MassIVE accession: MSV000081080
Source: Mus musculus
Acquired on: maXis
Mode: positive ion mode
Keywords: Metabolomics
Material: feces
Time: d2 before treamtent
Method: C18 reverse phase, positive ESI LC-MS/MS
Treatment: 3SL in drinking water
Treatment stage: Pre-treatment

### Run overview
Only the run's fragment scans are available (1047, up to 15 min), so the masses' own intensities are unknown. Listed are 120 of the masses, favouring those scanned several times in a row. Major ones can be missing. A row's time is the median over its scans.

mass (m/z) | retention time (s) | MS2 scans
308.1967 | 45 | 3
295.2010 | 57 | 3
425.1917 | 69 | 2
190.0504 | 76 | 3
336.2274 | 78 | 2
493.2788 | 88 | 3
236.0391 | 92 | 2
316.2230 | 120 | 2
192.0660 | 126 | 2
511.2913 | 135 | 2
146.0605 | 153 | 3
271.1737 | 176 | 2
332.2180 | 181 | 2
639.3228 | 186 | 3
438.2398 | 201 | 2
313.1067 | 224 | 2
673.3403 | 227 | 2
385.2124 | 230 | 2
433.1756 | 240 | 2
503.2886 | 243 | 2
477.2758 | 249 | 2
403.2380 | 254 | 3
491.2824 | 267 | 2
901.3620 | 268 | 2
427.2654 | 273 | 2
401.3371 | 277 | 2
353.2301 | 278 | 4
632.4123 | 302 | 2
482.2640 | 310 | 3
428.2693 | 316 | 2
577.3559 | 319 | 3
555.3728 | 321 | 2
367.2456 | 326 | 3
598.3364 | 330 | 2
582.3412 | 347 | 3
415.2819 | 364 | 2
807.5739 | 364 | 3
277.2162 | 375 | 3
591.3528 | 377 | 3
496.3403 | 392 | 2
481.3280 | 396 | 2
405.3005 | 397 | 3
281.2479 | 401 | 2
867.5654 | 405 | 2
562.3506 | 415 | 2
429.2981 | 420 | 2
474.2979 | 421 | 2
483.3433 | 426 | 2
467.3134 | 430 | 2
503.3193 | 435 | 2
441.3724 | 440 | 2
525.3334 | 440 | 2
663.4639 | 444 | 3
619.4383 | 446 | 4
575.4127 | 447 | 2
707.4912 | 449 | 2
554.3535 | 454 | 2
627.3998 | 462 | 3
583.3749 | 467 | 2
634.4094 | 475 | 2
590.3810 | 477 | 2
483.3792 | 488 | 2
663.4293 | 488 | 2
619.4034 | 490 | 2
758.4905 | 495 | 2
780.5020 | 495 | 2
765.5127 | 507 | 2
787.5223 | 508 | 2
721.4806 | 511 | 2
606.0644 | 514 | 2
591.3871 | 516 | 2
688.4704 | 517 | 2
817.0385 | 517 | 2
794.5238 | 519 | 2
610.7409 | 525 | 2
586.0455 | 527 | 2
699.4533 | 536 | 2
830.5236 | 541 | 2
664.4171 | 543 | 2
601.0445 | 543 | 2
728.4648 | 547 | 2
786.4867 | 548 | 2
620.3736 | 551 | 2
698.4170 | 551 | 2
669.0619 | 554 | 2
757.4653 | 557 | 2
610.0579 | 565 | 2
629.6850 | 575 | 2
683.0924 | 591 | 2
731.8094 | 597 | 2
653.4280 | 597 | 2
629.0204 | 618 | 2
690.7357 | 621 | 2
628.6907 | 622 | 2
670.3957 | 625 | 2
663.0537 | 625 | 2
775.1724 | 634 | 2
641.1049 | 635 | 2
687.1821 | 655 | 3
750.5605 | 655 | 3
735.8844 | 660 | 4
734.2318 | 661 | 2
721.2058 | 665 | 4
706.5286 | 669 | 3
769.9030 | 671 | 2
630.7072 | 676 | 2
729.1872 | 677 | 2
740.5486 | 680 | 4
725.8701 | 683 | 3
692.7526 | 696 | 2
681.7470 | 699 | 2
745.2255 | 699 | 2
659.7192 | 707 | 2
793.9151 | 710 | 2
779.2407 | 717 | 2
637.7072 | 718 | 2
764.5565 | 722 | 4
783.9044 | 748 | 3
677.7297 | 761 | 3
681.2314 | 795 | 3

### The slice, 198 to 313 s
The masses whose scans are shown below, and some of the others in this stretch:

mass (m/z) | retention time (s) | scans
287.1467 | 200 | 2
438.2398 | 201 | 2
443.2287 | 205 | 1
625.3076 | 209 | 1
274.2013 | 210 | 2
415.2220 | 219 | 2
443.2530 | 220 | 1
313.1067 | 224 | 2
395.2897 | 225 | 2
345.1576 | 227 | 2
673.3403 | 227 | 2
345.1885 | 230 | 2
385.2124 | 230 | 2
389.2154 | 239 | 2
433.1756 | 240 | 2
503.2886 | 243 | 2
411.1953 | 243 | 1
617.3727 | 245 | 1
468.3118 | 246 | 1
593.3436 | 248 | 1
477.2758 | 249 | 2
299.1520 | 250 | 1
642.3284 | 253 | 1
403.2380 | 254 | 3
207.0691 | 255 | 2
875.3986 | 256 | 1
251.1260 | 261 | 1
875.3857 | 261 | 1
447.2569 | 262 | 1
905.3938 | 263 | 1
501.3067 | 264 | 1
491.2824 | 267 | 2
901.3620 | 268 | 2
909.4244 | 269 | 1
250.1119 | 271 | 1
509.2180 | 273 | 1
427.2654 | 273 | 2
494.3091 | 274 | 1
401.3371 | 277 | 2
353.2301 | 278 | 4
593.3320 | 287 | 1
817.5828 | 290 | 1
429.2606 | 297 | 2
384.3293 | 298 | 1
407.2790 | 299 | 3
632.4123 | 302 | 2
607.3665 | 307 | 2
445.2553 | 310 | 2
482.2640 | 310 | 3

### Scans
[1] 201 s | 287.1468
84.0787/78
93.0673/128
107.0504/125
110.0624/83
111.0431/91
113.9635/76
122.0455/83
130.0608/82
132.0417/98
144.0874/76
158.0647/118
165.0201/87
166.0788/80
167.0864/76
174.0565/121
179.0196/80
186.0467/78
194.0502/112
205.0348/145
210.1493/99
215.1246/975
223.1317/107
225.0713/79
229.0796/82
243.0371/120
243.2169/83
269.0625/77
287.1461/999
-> C12H24NaO6+; most likely C12H24O6 as [M+Na]+. No structure assigned. A better scan would help confirm this. Confidence 0.91.
Assigned peaks: 287.1461: C12H24NaO6+ precursor; 223.1317: C11H20NaO3+ (loss of CH2O2 + H2O); 215.1246: C9H20NaO4+ (loss of C3H4O2); 111.0431: C6H7O2+
Chance of each structure for C12H24O6 [M+Na]+: 3-[2-[2-(2-propoxyethoxy)ethoxy]ethoxy]propanoic acid, CCCOCCOCCOCCOCCC(=O)O 0.24; CC(O)COC(C)COC(C)COC(C)C(=O)O (in silico) 0.05; not listed 0.71

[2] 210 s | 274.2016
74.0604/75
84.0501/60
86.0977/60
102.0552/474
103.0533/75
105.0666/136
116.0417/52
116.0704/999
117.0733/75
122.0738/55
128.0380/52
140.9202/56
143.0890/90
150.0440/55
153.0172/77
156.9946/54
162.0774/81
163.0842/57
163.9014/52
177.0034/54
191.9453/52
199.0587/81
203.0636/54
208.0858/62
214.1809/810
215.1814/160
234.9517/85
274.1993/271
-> C14H28NO4+; most likely C14H27NO4 as [M+H]+. No structure assigned. Confidence 0.80.
Assigned peaks: 274.1993: C14H28NO4+ precursor; 214.1809: C12H24NO2+ (loss of C2H4O2); 116.0704: C5H10NO2+; 103.0533: C8H7+; 102.0552: C4H8NO2+; 74.0604: C3H8NO+
Chance of each structure for C14H27NO4 [M+H]+: 3-[2-carboxyethyl(octyl)amino]propanoic acid, CCCCCCCCN(CCC(=O)O)CCC(=O)O 0.19; 3-[2-carboxyethyl(2-ethylhexyl)amino]propanoic acid, CCCCC(CC)CN(CCC(=O)O)CCC(=O)O 0.09; not listed 0.72

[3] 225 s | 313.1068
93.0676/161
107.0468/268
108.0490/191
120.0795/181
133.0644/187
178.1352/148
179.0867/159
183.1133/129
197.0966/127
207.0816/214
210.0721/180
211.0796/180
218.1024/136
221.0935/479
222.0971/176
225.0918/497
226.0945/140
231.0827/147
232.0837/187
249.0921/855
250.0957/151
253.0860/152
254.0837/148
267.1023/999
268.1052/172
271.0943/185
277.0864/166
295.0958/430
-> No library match. No confident formula. Precursor loses H2O to 295.0958, 2 H2O to 277.0864, CH2O2 to 267.1023, CH2O2 + H2O to 249.0921.

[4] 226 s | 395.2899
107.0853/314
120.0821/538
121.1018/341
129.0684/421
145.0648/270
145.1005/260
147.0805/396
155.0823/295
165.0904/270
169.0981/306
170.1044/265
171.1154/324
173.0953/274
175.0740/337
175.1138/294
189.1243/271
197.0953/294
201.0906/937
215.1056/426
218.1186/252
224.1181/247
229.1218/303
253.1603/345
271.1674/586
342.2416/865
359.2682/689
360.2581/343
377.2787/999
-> Tentative composition C22H39N2O4+. Confidence 0.77.
Assigned peaks: 377.2787: C22H37N2O3+ (loss of H2O); 359.2682: C22H35N2O2+ (loss of 2 H2O); 342.2416: C22H32NO2+ (loss of 2 H2O + NH3); 215.1056: C14H15O2+; 201.0906: C13H13O2+; 197.0953: C14H13O+; 189.1243: C8H17N2O3+; 175.0740: C11H11O2+; 173.0953: C12H13O+; 171.1154: C13H15+; 169.0981: C8H13N2O2+; 165.0904: C10H13O2+; 155.0823: C7H11N2O2+; 147.0805: C10H11O+; 145.1005: C11H13+; 145.0648: C10H9O+; 121.1018: C9H13+; 107.0853: C8H11+

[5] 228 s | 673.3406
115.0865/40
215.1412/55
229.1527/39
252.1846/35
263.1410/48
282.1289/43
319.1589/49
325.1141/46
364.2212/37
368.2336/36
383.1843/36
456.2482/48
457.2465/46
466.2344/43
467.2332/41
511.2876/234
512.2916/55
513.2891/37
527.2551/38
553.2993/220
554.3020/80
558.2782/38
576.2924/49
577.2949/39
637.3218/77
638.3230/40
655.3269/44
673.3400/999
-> C32H50N4NaO10+; most likely C32H50N4O10 as [M+Na]+. No structure assigned. Another ion of the same compound would help confirm this. Confidence 0.75.
Assigned peaks: 673.3400: C32H50N4NaO10+ precursor; 655.3269: C32H48N4NaO9+ (loss of H2O); 527.2551: C23H40N2NaO10+; 115.0865: C5H11N2O+

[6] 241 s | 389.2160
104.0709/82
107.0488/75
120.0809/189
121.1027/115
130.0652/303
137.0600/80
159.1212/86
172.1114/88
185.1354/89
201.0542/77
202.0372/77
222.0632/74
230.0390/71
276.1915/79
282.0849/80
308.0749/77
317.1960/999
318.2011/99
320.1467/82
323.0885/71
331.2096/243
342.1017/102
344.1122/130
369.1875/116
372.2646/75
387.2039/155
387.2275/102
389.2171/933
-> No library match. No confident formula. Low-mass fragments fit 172.1114 C12H14N+, 130.0652 C9H8N+, 120.0809 C8H10N+, 104.0709 C4H10NO2+. Commonly read as 130.0652 (indole methylene), 120.0809 (phenylalanine immonium), though other structures fit.

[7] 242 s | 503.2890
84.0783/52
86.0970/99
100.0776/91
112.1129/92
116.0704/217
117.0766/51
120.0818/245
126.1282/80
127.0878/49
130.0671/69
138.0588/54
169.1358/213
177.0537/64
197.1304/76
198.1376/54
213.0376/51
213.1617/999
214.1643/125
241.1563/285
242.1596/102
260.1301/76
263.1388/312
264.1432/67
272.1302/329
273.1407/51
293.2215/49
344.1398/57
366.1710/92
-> C26H39N4O6+; most likely C26H38N4O6 as [M+H]+. No structure assigned.

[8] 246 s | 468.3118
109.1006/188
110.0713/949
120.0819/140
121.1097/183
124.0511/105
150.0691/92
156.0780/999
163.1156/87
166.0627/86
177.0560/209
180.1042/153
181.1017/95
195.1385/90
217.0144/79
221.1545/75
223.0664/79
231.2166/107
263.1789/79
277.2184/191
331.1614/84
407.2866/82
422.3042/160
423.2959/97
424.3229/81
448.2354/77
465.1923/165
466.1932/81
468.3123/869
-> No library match. No confident formula. Precursor loses CH2O2 to 422.3042. Low-mass fragments fit 109.1006 C8H13+.

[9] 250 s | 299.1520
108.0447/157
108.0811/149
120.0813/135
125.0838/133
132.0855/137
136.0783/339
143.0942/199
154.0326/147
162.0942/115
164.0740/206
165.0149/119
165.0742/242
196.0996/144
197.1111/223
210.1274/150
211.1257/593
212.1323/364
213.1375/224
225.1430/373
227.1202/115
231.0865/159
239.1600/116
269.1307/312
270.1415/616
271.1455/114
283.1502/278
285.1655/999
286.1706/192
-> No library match. No confident formula. Low-mass fragments fit 120.0813 C8H10N+, 108.0811 C7H10N+.

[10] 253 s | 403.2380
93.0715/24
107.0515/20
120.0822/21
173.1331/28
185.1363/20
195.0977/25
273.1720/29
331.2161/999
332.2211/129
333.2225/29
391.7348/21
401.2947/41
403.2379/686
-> C26H31N2O2+; most likely C26H30N2O2 as [M+H]+. No structure assigned. Confidence 0.75.
Assigned peaks: 403.2379: C26H31N2O2+ precursor; 331.2161: C23H27N2+ (loss of C3H4O2)
Chance of each structure for C26H30N2O2 [M+H]+: CCOC(=O)c1cnc2c(ccc3ccccc32)c1N1CC2(C)CC1CC(C)(C)C2 0.23; not listed 0.77

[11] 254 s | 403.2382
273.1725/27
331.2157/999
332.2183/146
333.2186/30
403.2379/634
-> Tentative composition C26H31N2O2+. A better scan would help confirm this. Confidence 0.73.
Assigned peaks: 403.2379: C26H31N2O2+ precursor; 331.2157: C23H27N2+ (loss of C3H4O2)
Chance of each structure for C26H30N2O2 [M+H]+: CCOC(=O)c1cnc2c(ccc3ccccc32)c1N1CC2(C)CC1CC(C)(C)C2 0.15; not listed 0.85

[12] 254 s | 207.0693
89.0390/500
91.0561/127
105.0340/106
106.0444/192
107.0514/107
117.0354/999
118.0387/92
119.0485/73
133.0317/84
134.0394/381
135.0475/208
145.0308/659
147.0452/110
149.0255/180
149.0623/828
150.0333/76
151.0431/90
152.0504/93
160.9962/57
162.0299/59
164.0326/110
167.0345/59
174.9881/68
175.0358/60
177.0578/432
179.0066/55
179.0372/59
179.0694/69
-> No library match. No confident formula. Precursor loses CH2O to 177.0578. Low-mass fragments fit 89.0390 C7H5+.

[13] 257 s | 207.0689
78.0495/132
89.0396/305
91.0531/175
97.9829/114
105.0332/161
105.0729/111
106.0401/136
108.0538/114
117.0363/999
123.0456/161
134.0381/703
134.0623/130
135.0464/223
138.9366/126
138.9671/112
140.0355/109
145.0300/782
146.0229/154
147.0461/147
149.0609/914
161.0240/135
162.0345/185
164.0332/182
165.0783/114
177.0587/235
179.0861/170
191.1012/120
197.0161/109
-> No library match. No confident formula. Precursor loses CH2O to 177.0587. Low-mass fragments fit 89.0396 C7H5+.

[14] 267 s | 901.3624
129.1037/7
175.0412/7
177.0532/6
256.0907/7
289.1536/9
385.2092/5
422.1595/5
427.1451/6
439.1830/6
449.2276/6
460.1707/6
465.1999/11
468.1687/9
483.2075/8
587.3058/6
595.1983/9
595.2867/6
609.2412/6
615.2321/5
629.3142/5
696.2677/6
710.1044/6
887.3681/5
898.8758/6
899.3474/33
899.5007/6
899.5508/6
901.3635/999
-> Tentative composition C48H54N4NaO12+. Another ion of the same compound would help confirm this. Confidence 0.72.

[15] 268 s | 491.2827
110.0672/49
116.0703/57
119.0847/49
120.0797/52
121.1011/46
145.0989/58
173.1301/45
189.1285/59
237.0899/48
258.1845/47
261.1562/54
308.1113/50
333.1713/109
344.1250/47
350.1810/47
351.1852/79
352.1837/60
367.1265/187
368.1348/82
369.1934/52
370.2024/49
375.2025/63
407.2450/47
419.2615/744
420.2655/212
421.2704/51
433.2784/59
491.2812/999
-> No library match. No confident formula. Low-mass fragments fit 121.1011 C9H13+, 116.0703 C5H10NO2+.

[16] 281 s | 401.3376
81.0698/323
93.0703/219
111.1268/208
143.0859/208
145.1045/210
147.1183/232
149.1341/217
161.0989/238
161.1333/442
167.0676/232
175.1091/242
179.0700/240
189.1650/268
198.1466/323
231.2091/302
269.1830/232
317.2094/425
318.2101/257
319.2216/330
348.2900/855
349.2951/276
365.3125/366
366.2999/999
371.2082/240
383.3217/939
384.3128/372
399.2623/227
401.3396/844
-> Tentative composition C22H45N2O4+. A better scan would help confirm this.

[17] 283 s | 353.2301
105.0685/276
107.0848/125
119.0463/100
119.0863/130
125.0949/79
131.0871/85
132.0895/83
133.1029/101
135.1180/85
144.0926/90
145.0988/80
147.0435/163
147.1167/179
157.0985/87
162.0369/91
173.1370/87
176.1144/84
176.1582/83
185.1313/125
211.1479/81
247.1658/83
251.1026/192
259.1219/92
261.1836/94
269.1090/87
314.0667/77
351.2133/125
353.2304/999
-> Tentative composition C20H33O5+. A better scan would help confirm this.

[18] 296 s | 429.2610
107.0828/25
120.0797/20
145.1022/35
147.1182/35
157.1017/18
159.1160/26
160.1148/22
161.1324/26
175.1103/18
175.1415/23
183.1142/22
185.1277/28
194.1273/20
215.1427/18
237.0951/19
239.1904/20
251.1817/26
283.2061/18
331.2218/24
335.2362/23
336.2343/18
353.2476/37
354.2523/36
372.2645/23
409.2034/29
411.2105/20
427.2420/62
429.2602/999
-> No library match. No confident formula. Low-mass fragments fit 161.1324 C12H17+, 157.1017 C12H13+.

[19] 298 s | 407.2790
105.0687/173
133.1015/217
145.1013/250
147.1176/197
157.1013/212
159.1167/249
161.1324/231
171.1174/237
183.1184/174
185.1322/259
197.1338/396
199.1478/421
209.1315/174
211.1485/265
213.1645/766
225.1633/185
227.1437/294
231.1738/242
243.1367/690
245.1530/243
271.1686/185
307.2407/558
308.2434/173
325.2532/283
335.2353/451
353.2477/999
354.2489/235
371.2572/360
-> 3-alpha-7-beta-12-keto, C24H38O5, [M+H]+, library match (level 2). SMILES CC(CCC(=O)O)C1CCC2C3C(O)CC4CC(O)CCC4(C)C3CC(=O)C12C.
Assigned peaks: 371.2572: C24H35O3+ (loss of 2 H2O); 353.2477: C24H33O2+ (loss of 3 H2O); 335.2353: C24H31O+; 325.2532: C23H33O+; 307.2407: C23H31+; 245.1530: C16H21O2+; 231.1738: C16H23O+; 213.1645: C16H21+; 211.1485: C16H19+; 209.1315: C16H17+; 199.1478: C15H19+; 185.1322: C14H17+; 171.1174: C13H15+; 161.1324: C12H17+; 159.1167: C12H15+; 157.1013: C12H13+; 147.1176: C11H15+; 145.1013: C11H13+; 133.1015: C10H13+; 105.0687: C8H9+

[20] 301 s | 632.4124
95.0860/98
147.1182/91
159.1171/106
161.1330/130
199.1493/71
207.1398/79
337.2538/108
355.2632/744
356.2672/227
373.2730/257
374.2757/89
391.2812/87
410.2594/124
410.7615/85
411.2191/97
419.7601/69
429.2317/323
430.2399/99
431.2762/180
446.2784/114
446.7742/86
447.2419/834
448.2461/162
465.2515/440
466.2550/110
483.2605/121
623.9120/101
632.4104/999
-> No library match. No confident formula. Low-mass fragments fit 161.1330 C12H17+, 159.1171 C12H15+, 95.0860 C7H11+.

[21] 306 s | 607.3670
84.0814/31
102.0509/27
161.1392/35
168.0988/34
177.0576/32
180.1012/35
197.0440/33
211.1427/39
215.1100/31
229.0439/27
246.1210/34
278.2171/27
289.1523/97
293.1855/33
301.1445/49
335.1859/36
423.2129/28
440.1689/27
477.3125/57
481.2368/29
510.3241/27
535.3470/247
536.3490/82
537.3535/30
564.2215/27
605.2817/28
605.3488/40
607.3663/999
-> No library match. No confident formula. Low-mass fragments fit 161.1392 C6H17N4O+, 84.0814 C5H10N+.

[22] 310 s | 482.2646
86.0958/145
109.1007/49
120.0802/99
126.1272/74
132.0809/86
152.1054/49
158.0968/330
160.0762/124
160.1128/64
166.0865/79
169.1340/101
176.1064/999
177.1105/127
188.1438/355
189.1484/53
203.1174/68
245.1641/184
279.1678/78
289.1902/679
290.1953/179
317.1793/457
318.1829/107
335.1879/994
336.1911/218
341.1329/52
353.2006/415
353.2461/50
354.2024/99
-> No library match. Candidate ion formulas, none certain: C27H36N3O5+ 0.13. Low-mass fragments fit 169.1340 C9H17N2O+, 160.1128 C11H14N+, 158.0968 C11H12N+, 132.0809 C9H10N+, 126.1272 C8H16N+, 120.0802 C8H10N+, 86.0958 C5H12N+.

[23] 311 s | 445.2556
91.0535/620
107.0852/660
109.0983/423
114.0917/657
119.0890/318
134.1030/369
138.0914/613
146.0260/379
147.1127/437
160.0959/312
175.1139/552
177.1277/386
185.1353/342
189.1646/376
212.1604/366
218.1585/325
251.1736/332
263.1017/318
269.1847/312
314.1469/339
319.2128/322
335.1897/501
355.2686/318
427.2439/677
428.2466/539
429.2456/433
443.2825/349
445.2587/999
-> Tentative composition C24H38NaO6+. A better scan would help confirm this.

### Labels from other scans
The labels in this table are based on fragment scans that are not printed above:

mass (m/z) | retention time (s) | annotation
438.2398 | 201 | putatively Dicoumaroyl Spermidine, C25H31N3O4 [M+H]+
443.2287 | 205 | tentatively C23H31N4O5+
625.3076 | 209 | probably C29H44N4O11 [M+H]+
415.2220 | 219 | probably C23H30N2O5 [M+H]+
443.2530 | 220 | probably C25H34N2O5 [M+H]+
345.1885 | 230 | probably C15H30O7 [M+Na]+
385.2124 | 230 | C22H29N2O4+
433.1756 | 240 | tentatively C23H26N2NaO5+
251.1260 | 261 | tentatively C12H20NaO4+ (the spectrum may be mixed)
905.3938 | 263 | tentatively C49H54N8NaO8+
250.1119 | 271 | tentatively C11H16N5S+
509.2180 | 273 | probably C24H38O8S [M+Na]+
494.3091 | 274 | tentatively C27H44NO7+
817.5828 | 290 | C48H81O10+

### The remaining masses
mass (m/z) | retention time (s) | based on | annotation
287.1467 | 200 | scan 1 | probably C12H24O6 [M+Na]+
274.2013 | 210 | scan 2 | probably C14H27NO4 [M+H]+
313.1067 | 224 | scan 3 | unlabelled
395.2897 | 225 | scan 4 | tentatively C22H39N2O4+
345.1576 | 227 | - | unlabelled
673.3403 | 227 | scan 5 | probably C32H50N4O10 [M+Na]+
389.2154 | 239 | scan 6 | unlabelled
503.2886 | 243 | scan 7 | probably C26H38N4O6 [M+H]+
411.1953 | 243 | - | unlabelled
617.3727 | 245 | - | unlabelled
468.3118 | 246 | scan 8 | unlabelled
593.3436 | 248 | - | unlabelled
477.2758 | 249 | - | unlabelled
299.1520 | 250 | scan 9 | unlabelled
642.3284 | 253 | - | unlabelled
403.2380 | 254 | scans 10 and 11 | probably C26H30N2O2 [M+H]+
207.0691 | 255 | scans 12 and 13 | unlabelled
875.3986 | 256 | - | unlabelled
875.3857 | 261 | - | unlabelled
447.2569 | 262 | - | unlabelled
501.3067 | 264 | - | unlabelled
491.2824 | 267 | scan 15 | unlabelled
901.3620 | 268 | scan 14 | tentatively C48H54N4NaO12+
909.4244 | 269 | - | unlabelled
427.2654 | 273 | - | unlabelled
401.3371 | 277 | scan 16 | tentatively C22H45N2O4+
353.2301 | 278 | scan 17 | tentatively C20H33O5+
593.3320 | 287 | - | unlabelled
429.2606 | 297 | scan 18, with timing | probably [M+Na]+ of the molecule that gives 407.2790 (putatively 3-alpha-7-beta-12-keto)
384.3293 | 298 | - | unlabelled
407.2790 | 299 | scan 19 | putatively 3-alpha-7-beta-12-keto, C24H38O5 [M+H]+
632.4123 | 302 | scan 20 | unlabelled
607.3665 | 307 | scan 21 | unlabelled
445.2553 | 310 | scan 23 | tentatively C24H38NaO6+
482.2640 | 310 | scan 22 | unlabelled

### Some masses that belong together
- At 299 s, 2 masses probably come from one molecule, putatively 3-alpha-7-beta-12-keto (C24H38O5): 407.2790 [M+H]+ and 429.2606 [M+Na]+.